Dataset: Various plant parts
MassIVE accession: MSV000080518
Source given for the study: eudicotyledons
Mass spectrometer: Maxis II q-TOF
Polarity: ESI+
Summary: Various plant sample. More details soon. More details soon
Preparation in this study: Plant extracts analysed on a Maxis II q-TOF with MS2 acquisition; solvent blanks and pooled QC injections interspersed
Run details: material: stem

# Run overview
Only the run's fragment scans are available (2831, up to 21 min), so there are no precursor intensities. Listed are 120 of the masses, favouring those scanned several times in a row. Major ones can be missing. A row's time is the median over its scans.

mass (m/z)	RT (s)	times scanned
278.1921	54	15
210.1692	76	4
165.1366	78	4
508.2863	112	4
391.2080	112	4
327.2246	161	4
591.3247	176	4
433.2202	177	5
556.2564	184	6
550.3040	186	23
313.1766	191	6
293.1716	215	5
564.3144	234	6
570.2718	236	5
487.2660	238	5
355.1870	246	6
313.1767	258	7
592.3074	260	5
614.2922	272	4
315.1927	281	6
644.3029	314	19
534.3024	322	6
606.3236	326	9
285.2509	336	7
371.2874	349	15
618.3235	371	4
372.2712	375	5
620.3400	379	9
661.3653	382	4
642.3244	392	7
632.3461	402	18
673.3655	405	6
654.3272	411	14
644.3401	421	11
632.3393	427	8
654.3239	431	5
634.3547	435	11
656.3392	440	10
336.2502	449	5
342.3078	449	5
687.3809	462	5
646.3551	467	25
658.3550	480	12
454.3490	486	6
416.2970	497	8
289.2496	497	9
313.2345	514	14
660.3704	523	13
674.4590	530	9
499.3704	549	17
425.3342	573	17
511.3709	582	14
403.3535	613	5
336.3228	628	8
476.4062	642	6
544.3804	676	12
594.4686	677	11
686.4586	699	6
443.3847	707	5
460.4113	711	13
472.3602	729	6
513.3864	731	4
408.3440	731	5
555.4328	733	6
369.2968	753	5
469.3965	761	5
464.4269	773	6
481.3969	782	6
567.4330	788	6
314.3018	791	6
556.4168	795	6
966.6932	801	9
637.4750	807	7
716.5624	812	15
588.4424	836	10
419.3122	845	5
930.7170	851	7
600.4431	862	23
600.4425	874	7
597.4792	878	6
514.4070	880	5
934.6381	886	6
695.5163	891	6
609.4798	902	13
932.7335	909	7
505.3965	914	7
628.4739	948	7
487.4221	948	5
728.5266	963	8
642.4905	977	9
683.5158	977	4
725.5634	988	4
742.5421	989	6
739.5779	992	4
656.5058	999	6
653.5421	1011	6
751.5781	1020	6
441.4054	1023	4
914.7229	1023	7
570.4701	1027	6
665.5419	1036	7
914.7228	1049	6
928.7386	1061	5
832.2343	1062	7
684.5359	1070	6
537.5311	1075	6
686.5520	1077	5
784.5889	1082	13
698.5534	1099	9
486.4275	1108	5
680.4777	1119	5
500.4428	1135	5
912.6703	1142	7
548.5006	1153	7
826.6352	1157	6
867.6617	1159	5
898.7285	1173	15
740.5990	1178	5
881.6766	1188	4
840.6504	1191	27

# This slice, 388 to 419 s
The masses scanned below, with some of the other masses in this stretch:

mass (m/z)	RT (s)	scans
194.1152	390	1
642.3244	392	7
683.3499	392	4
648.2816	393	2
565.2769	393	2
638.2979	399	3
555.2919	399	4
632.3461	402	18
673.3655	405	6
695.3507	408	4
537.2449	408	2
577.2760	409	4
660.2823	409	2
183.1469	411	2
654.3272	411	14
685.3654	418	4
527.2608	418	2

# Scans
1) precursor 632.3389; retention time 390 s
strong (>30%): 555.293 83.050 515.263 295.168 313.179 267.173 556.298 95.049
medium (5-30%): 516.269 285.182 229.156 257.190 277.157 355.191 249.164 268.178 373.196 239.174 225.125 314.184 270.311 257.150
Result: [M+NH4]+ of C34H46O10; a weak lead is CC=C(C)C(=O)OC1C(C)C(=O)C23CC(C)C(OC(C)=O)C2(C=C(C)C(OC(C)=O)C(OC(=O)C(C)=CC)C2C1C2(C)C)O3 or something close to it. Confidence 0.50. Likely class: Prenol lipids.
Annotated peaks: m/z 83.050 C5H7O+ | m/z 95.049 C6H7O+ | m/z 225.125 C16H17O+ | m/z 229.156 C16H21O+ | m/z 249.164 C19H21+ | m/z 257.190 C18H25O+ | m/z 267.173 C19H23O+ | m/z 277.157 C20H21O+ | m/z 285.182 C19H25O2+ | m/z 295.168 C20H23O2+ | m/z 313.179 C20H25O3+ | m/z 355.191 C22H27O4+ | m/z 373.196 C22H29O5+ | m/z 515.263 C29H39O8+ loss of C5H11NO2 | m/z 555.293 C32H43O8+ loss of C2H7NO2

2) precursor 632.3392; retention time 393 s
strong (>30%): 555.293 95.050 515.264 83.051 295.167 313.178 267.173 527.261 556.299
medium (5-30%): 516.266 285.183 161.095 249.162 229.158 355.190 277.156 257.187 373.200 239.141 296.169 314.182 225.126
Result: [M+NH4]+ of C34H46O10; a weak lead is CC=C(C)C(=O)OC1C(C)C(=O)C23CC(C)C(OC(C)=O)C2(C=C(C)C(OC(C)=O)C(OC(=O)C(C)=CC)C2C1C2(C)C)O3 or something close to it. Confidence 0.50. Likely class: Prenol lipids.
Annotated peaks: m/z 95.050 C6H7O+ | m/z 161.095 C11H13O+ | m/z 225.126 C16H17O+ | m/z 229.158 C16H21O+ | m/z 239.141 C17H19O+ | m/z 249.162 C19H21+ | m/z 257.187 C18H25O+ | m/z 267.173 C19H23O+ | m/z 277.156 C20H21O+ | m/z 285.183 C19H25O2+ | m/z 295.167 C20H23O2+ | m/z 313.178 C20H25O3+ | m/z 355.190 C22H27O4+ | m/z 373.200 C22H29O5+ | m/z 515.264 C29H39O8+ loss of C5H11NO2 | m/z 527.261 C30H39O8+ loss of C4H11NO2 | m/z 555.293 C32H43O8+ loss of C2H7NO2

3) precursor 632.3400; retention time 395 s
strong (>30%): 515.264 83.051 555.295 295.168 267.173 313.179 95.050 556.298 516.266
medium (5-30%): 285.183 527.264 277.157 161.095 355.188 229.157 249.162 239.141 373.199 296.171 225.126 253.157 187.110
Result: [M+NH4]+ of C34H46O10; a weak lead is CC=C(C)C(=O)OC1C(C)C(=O)C23CC(C)C(OC(C)=O)C2(C=C(C)C(OC(C)=O)C(OC(=O)C(C)=CC)C2C1C2(C)C)O3 or something close to it. Confidence 0.51. Likely class: Prenol lipids.
Annotated peaks: m/z 95.050 C6H7O+ | m/z 161.095 C11H13O+ | m/z 187.110 C13H15O+ | m/z 225.126 C16H17O+ | m/z 229.157 C16H21O+ | m/z 239.141 C17H19O+ | m/z 249.162 C19H21+ | m/z 253.157 C18H21O+ | m/z 267.173 C19H23O+ | m/z 277.157 C20H21O+ | m/z 285.183 C19H25O2+ | m/z 295.168 C20H23O2+ | m/z 313.179 C20H25O3+ | m/z 355.188 C22H27O4+ | m/z 373.199 C22H29O5+ | m/z 515.264 C29H39O8+ loss of C5H11NO2 | m/z 527.264 C30H39O8+ loss of C4H11NO2 | m/z 555.295 C32H43O8+ loss of C2H7NO2

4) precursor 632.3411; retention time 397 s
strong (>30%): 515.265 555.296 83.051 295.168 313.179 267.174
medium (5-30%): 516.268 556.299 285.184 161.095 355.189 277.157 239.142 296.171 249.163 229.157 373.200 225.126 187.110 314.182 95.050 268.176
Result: [M+NH4]+ of C34H46O10; a weak lead is CC=C(C)C(=O)OC1C(C)C(=O)C23CC(C)C(OC(C)=O)C2(C=C(C)C(OC(C)=O)C(OC(=O)C(C)=CC)C2C1C2(C)C)O3 or something close to it. Confidence 0.51. Likely class: Prenol lipids.
Annotated peaks: m/z 95.050 C6H7O+ | m/z 161.095 C11H13O+ | m/z 187.110 C13H15O+ | m/z 225.126 C16H17O+ | m/z 229.157 C16H21O+ | m/z 239.142 C17H19O+ | m/z 249.163 C19H21+ | m/z 267.174 C19H23O+ | m/z 277.157 C20H21O+ | m/z 285.184 C19H25O2+ | m/z 295.168 C20H23O2+ | m/z 313.179 C20H25O3+ | m/z 355.189 C22H27O4+ | m/z 373.200 C22H29O5+ | m/z 515.265 C29H39O8+ loss of C5H11NO2 | m/z 555.296 C32H43O8+ loss of C2H7NO2

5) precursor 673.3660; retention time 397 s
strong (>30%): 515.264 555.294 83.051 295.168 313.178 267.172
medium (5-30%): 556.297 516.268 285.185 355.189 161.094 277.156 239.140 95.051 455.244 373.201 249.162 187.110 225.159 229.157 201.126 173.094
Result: Best ion formula, uncertain: C36H53N2O10+. Another ion of the same compound would help confirm this. Confidence 0.82.
Annotated peaks: m/z 95.051 C6H7O+ | m/z 161.094 C11H13O+ | m/z 173.094 C12H13O+ | m/z 187.110 C13H15O+ | m/z 201.126 C14H17O+ | m/z 225.159 C12H21N2O2+ | m/z 285.185 C19H25O2+ | m/z 373.201 C22H29O5+ | m/z 455.244 C27H35O6+

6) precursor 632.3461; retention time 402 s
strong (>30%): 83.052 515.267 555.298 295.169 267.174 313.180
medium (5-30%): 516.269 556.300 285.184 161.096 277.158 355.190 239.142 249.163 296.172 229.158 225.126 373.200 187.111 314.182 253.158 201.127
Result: Ion formula C34H50NO10+; adduct and structure open. Confidence 1.00. Likely class: Prenol lipids.
Annotated peaks: m/z 161.096 C11H13O+ | m/z 187.111 C13H15O+ | m/z 201.127 C14H17O+ | m/z 225.126 C16H17O+ | m/z 229.158 C16H21O+ | m/z 239.142 C17H19O+ | m/z 249.163 C19H21+ | m/z 253.158 C18H21O+ | m/z 267.174 C19H23O+ | m/z 277.158 C20H21O+ | m/z 285.184 C19H25O2+ | m/z 295.169 C20H23O2+ | m/z 313.180 C20H25O3+ | m/z 355.190 C22H27O4+ | m/z 373.200 C22H29O5+ | m/z 515.267 C29H39O8+ loss of C5H11NO2 | m/z 555.298 C32H43O8+ loss of C2H7NO2

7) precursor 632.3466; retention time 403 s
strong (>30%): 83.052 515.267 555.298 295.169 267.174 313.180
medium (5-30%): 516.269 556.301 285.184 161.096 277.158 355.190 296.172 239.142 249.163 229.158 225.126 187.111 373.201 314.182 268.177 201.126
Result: Ion formula C34H50NO10+; adduct and structure open. Confidence 1.00. Likely class: Prenol lipids.
Annotated peaks: m/z 161.096 C11H13O+ | m/z 187.111 C13H15O+ | m/z 201.126 C14H17O+ | m/z 225.126 C16H17O+ | m/z 229.158 C16H21O+ | m/z 239.142 C17H19O+ | m/z 249.163 C19H21+ | m/z 267.174 C19H23O+ | m/z 277.158 C20H21O+ | m/z 285.184 C19H25O2+ | m/z 295.169 C20H23O2+ | m/z 313.180 C20H25O3+ | m/z 355.190 C22H27O4+ | m/z 373.201 C22H29O5+ | m/z 515.267 C29H39O8+ loss of C5H11NO2 | m/z 555.298 C32H43O8+ loss of C2H7NO2

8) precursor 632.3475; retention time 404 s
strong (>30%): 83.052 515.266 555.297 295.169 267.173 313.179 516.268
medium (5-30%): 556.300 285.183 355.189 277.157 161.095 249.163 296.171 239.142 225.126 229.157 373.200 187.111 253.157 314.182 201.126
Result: Ion formula C34H50NO10+; adduct and structure open. Confidence 1.00. Likely class: Prenol lipids.
Annotated peaks: m/z 161.095 C11H13O+ | m/z 187.111 C13H15O+ | m/z 201.126 C14H17O+ | m/z 225.126 C16H17O+ | m/z 229.157 C16H21O+ | m/z 239.142 C17H19O+ | m/z 249.163 C19H21+ | m/z 253.157 C18H21O+ | m/z 267.173 C19H23O+ | m/z 277.157 C20H21O+ | m/z 285.183 C19H25O2+ | m/z 295.169 C20H23O2+ | m/z 313.179 C20H25O3+ | m/z 355.189 C22H27O4+ | m/z 373.200 C22H29O5+ | m/z 515.266 C29H39O8+ loss of C5H11NO2 | m/z 555.297 C32H43O8+ loss of C2H7NO2

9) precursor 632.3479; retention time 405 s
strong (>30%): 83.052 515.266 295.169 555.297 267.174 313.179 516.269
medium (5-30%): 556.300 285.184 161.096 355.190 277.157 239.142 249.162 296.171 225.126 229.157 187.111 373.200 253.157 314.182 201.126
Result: Ion formula C34H50NO10+; adduct and structure open. Confidence 1.00. Likely class: Prenol lipids.
Annotated peaks: m/z 161.096 C11H13O+ | m/z 187.111 C13H15O+ | m/z 201.126 C14H17O+ | m/z 225.126 C16H17O+ | m/z 229.157 C16H21O+ | m/z 239.142 C17H19O+ | m/z 249.162 C19H21+ | m/z 253.157 C18H21O+ | m/z 267.174 C19H23O+ | m/z 277.157 C20H21O+ | m/z 285.184 C19H25O2+ | m/z 295.169 C20H23O2+ | m/z 313.179 C20H25O3+ | m/z 355.190 C22H27O4+ | m/z 373.200 C22H29O5+ | m/z 515.266 C29H39O8+ loss of C5H11NO2 | m/z 555.297 C32H43O8+ loss of C2H7NO2

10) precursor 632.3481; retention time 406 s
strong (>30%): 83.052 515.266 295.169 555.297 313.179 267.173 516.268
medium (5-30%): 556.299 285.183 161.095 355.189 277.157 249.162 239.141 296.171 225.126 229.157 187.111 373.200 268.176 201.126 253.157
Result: Ion formula C34H50NO10+; adduct and structure open. Confidence 1.00. Likely class: Prenol lipids.
Annotated peaks: m/z 161.095 C11H13O+ | m/z 187.111 C13H15O+ | m/z 201.126 C14H17O+ | m/z 225.126 C16H17O+ | m/z 229.157 C16H21O+ | m/z 239.141 C17H19O+ | m/z 249.162 C19H21+ | m/z 253.157 C18H21O+ | m/z 267.173 C19H23O+ | m/z 277.157 C20H21O+ | m/z 285.183 C19H25O2+ | m/z 295.169 C20H23O2+ | m/z 313.179 C20H25O3+ | m/z 355.189 C22H27O4+ | m/z 373.200 C22H29O5+ | m/z 515.266 C29H39O8+ loss of C5H11NO2 | m/z 555.297 C32H43O8+ loss of C2H7NO2

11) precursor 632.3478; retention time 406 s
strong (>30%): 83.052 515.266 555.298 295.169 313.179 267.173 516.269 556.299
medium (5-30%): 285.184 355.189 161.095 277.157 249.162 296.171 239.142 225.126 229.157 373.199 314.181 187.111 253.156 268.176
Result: Ion formula C34H50NO10+; adduct and structure open. Confidence 1.00. Likely class: Prenol lipids.
Annotated peaks: m/z 161.095 C11H13O+ | m/z 187.111 C13H15O+ | m/z 225.126 C16H17O+ | m/z 229.157 C16H21O+ | m/z 239.142 C17H19O+ | m/z 249.162 C19H21+ | m/z 253.156 C18H21O+ | m/z 267.173 C19H23O+ | m/z 277.157 C20H21O+ | m/z 285.184 C19H25O2+ | m/z 295.169 C20H23O2+ | m/z 313.179 C20H25O3+ | m/z 355.189 C22H27O4+ | m/z 373.199 C22H29O5+ | m/z 515.266 C29H39O8+ loss of C5H11NO2 | m/z 555.298 C32H43O8+ loss of C2H7NO2

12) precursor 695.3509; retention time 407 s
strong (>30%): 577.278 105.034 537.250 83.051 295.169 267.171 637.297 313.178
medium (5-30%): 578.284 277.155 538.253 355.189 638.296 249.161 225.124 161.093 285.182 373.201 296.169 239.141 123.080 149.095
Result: Best ion formula, uncertain: C38H51N2O10+. Another ion of the same compound would help confirm this. Confidence 0.87.
Annotated peaks: m/z 105.034 C7H5O+ | m/z 123.080 C8H11O+ | m/z 149.095 C10H13O+ | m/z 161.093 C6H13N2O3+ | m/z 295.169 C20H23O2+ | m/z 296.169 C12H26NO7+ | m/z 373.201 C22H29O5+ | m/z 537.250 C31H37O8+ loss of C7H14N2O2 | m/z 637.297 C36H45O10+ loss of C2H6N2 | m/z 638.296 C35H44NO10+ loss of C3H7N

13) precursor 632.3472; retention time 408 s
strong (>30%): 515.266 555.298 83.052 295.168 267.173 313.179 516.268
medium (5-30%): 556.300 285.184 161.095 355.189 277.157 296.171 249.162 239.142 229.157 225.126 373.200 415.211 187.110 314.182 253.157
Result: [M+NH4]+ of C34H46O10; a weak lead is CC=C(C)C(=O)OC1C(C)C(=O)C23CC(C)C(OC(C)=O)C2(C=C(C)C(OC(C)=O)C(OC(=O)C(C)=CC)C2C1C2(C)C)O3 or something close to it. Confidence 0.51. Likely class: Prenol lipids.
Annotated peaks: m/z 161.095 C11H13O+ | m/z 187.110 C13H15O+ | m/z 225.126 C16H17O+ | m/z 229.157 C16H21O+ | m/z 239.142 C17H19O+ | m/z 249.162 C19H21+ | m/z 253.157 C18H21O+ | m/z 267.173 C19H23O+ | m/z 277.157 C20H21O+ | m/z 285.184 C19H25O2+ | m/z 295.168 C20H23O2+ | m/z 313.179 C20H25O3+ | m/z 355.189 C22H27O4+ | m/z 373.200 C22H29O5+ | m/z 415.211 C24H31O6+ | m/z 515.266 C29H39O8+ loss of C5H11NO2 | m/z 555.298 C32H43O8+ loss of C2H7NO2

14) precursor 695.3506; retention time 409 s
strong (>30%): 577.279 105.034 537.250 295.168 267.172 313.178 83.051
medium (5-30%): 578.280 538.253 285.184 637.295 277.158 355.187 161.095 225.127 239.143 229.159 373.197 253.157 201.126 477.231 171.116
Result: Best ion formula, uncertain: C38H51N2O10+. Another ion of the same compound would help confirm this. Confidence 0.85.
Annotated peaks: m/z 83.051 C5H7O+ | m/z 105.034 C7H5O+ | m/z 161.095 C11H13O+ | m/z 171.116 C13H15+ | m/z 201.126 C14H17O+ | m/z 225.127 C16H17O+ | m/z 229.159 C16H21O+ | m/z 239.143 C17H19O+ | m/z 277.158 C20H21O+ | m/z 477.231 C29H33O6+ | m/z 537.250 C31H37O8+ loss of C7H14N2O2 | m/z 578.280 C33H40NO8+ loss of C5H11NO2 | m/z 637.295 C36H45O10+ loss of C2H6N2

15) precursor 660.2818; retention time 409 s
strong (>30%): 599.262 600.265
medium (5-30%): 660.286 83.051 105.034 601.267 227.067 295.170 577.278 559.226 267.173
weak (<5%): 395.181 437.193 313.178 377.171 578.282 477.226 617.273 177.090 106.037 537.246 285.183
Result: Ion C35H43NNaO10+, likely [M+Na]+ of C35H43NO10; structure open. This scan alone may not settle the call. Confidence 0.78.
Annotated peaks: m/z 105.034 C7H5O+ | m/z 227.067 C12H12NaO3+ | m/z 295.170 C20H23O2+ | m/z 599.262 C34H40NaO8+ loss of CH3NO2
Candidates for C35H43NO10 [M+Na]+, with the chance of each: C=C(C)C1C=CC(OC(=O)c2ccccn2)C23COC(C)(C(=O)C4(OC(C)=O)CC(C)C(OC(=O)CCC)C4C2OC(=O)CC)C13: 8% | C=C(C)C1C=CC(OC(=O)c2ccccn2)C23COC(C)(C(=O)C4(OC(C)=O)CC(C)C(OC(=O)CC)C4C2OC(=O)CCC)C13: 7% | none of these: 85%

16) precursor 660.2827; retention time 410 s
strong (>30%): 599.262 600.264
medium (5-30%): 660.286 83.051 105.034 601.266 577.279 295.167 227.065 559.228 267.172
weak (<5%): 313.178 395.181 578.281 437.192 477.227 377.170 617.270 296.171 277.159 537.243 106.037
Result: Ion C35H43NNaO10+, likely [M+Na]+ of C35H43NO10; structure open. This scan alone may not settle the call. Confidence 0.74.
Annotated peaks: m/z 83.051 C5H7O+ | m/z 105.034 C7H5O+ | m/z 227.065 C12H12NaO3+ | m/z 599.262 C34H40NaO8+ loss of CH3NO2
Candidates for C35H43NO10 [M+Na]+, with the chance of each: C=C(C)C1C=CC(OC(=O)c2ccccn2)C23COC(C)(C(=O)C4(OC(C)=O)CC(C)C(OC(=O)CCC)C4C2OC(=O)CC)C13: 7% | C=C(C)C1C=CC(OC(=O)c2ccccn2)C23COC(C)(C(=O)C4(OC(C)=O)CC(C)C(OC(=O)CC)C4C2OC(=O)CCC)C13: 6% | none of these: 87%

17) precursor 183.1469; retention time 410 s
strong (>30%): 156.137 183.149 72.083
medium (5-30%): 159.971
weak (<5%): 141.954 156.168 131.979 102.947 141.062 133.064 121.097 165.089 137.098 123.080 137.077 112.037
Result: Ion C10H19N2O+, likely [M+H]+ of C10H18N2O; structure open. This scan alone may not settle the call. Confidence 0.92.
Annotated peaks: m/z 156.137 C9H18NO+ loss of HCN | m/z 183.149 C10H19N2O+ (precursor)
Candidates, with the chance of each: N-(1-cyano-2-methylpropyl)-3-methylbutanamide, CC(C)CC(=O)NC(C#N)C(C)C as [M+H]+: 7% | Valrocemide, CCCC(CCC)C(=O)NCC(N)=O as [M+H-H2O]+: 4% | N-(1-cyano-2-methylpropyl)-2,2-dimethylpropanamide, CC(C)C(C#N)NC(=O)C(C)(C)C as [M+H]+: 3% | none of these: 86%

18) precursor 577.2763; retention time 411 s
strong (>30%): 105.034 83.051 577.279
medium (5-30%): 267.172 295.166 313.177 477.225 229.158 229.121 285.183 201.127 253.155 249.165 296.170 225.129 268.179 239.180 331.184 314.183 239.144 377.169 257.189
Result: Fragments with one fitting formula: 83.051 C5H7O+. Tentative formulas, best first: C27H46O11P+, score 0.11. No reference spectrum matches.

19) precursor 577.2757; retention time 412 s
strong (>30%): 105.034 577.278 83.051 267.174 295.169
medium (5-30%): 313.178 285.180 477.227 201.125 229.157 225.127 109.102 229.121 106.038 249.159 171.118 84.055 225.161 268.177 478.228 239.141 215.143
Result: Fragments with one fitting formula: 109.102 C8H13+, 83.051 C5H7O+. Tentative formulas, best first: C32H42NaO8+, score 0.10. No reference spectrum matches.

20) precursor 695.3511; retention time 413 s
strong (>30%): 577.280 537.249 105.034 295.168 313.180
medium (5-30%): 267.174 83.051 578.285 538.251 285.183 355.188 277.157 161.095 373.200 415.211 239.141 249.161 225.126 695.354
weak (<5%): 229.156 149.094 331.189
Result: Best ion formula, uncertain: C38H51N2O10+. Another ion of the same compound would help confirm this. Confidence 0.90.
Annotated peaks: m/z 105.034 C7H5O+ | m/z 149.094 C10H13O+ | m/z 161.095 C11H13O+ | m/z 225.126 C16H17O+ | m/z 239.141 C17H19O+ | m/z 267.174 C19H23O+ | m/z 295.168 C20H23O2+ | m/z 313.180 C20H25O3+ | m/z 695.354 C38H51N2O10+ (precursor)

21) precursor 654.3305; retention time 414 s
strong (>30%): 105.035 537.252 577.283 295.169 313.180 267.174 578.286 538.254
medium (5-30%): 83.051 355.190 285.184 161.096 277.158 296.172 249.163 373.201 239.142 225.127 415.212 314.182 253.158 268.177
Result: Ion formula C36H48NO10+; adduct and structure open. Confidence 0.99. Likely class: Prenol lipids.
Annotated peaks: m/z 161.096 C11H13O+ | m/z 225.127 C16H17O+ | m/z 239.142 C17H19O+ | m/z 249.163 C19H21+ | m/z 253.158 C18H21O+ | m/z 267.174 C19H23O+ | m/z 277.158 C20H21O+ | m/z 285.184 C19H25O2+ | m/z 295.169 C20H23O2+ | m/z 313.180 C20H25O3+ | m/z 355.190 C22H27O4+ | m/z 373.201 C22H29O5+ | m/z 415.212 C24H31O6+ | m/z 537.252 C31H37O8+ loss of C5H11NO2 | m/z 577.283 C34H41O8+ loss of C2H7NO2

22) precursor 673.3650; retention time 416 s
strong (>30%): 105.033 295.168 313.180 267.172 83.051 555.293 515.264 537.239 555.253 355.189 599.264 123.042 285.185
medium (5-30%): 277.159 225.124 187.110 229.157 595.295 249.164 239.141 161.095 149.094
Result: Tentative formulas, best first: C41H50N2NaO5+, score 0.10. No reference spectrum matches.

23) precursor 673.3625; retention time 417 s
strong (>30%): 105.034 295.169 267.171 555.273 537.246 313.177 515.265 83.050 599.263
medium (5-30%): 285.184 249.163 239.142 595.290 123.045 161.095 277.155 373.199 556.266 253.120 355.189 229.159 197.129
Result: Best ion formula, uncertain: C36H53N2O10+. Another ion of the same compound would help confirm this. Confidence 0.59.
Annotated peaks: m/z 83.050 C5H7O+ | m/z 105.034 C7H5O+ | m/z 123.045 C7H7O2+ | m/z 161.095 C11H13O+ | m/z 197.129 C10H17N2O2+ | m/z 229.159 C16H21O+ | m/z 239.142 C17H19O+ | m/z 249.163 C19H21+ | m/z 295.169 C20H23O2+ | m/z 537.246 C26H37N2O10+ loss of C10H16 | m/z 556.266 C34H38NO6+ | m/z 595.290 C34H43O9+

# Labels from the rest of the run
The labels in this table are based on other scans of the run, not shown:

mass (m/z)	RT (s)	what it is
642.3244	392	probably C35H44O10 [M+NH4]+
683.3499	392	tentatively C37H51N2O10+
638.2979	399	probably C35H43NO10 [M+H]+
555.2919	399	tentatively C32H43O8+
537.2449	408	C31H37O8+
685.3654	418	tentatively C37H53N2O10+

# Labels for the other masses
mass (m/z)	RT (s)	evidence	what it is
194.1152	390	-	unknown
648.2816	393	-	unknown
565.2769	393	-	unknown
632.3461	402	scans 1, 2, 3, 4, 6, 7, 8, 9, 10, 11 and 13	tentatively CC=C(C)C(=O)OC1C(C)C(=O)C23CC(C)C(OC(C)=O)C2(C=C(C)C(OC(C)=O)C(OC(=O)C(C)=CC)C2C1C2(C)C)O3 or an isomer, C34H46O10 [M+NH4]+
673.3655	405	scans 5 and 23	tentatively C36H53N2O10+
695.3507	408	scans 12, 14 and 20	tentatively C38H51N2O10+
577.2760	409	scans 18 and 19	unknown
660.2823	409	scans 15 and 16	probably C35H43NO10 [M+Na]+
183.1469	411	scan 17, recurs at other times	probably C10H18N2O [M+H]+ (perhaps background, or a peak's tail)
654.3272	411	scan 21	C36H48NO10+
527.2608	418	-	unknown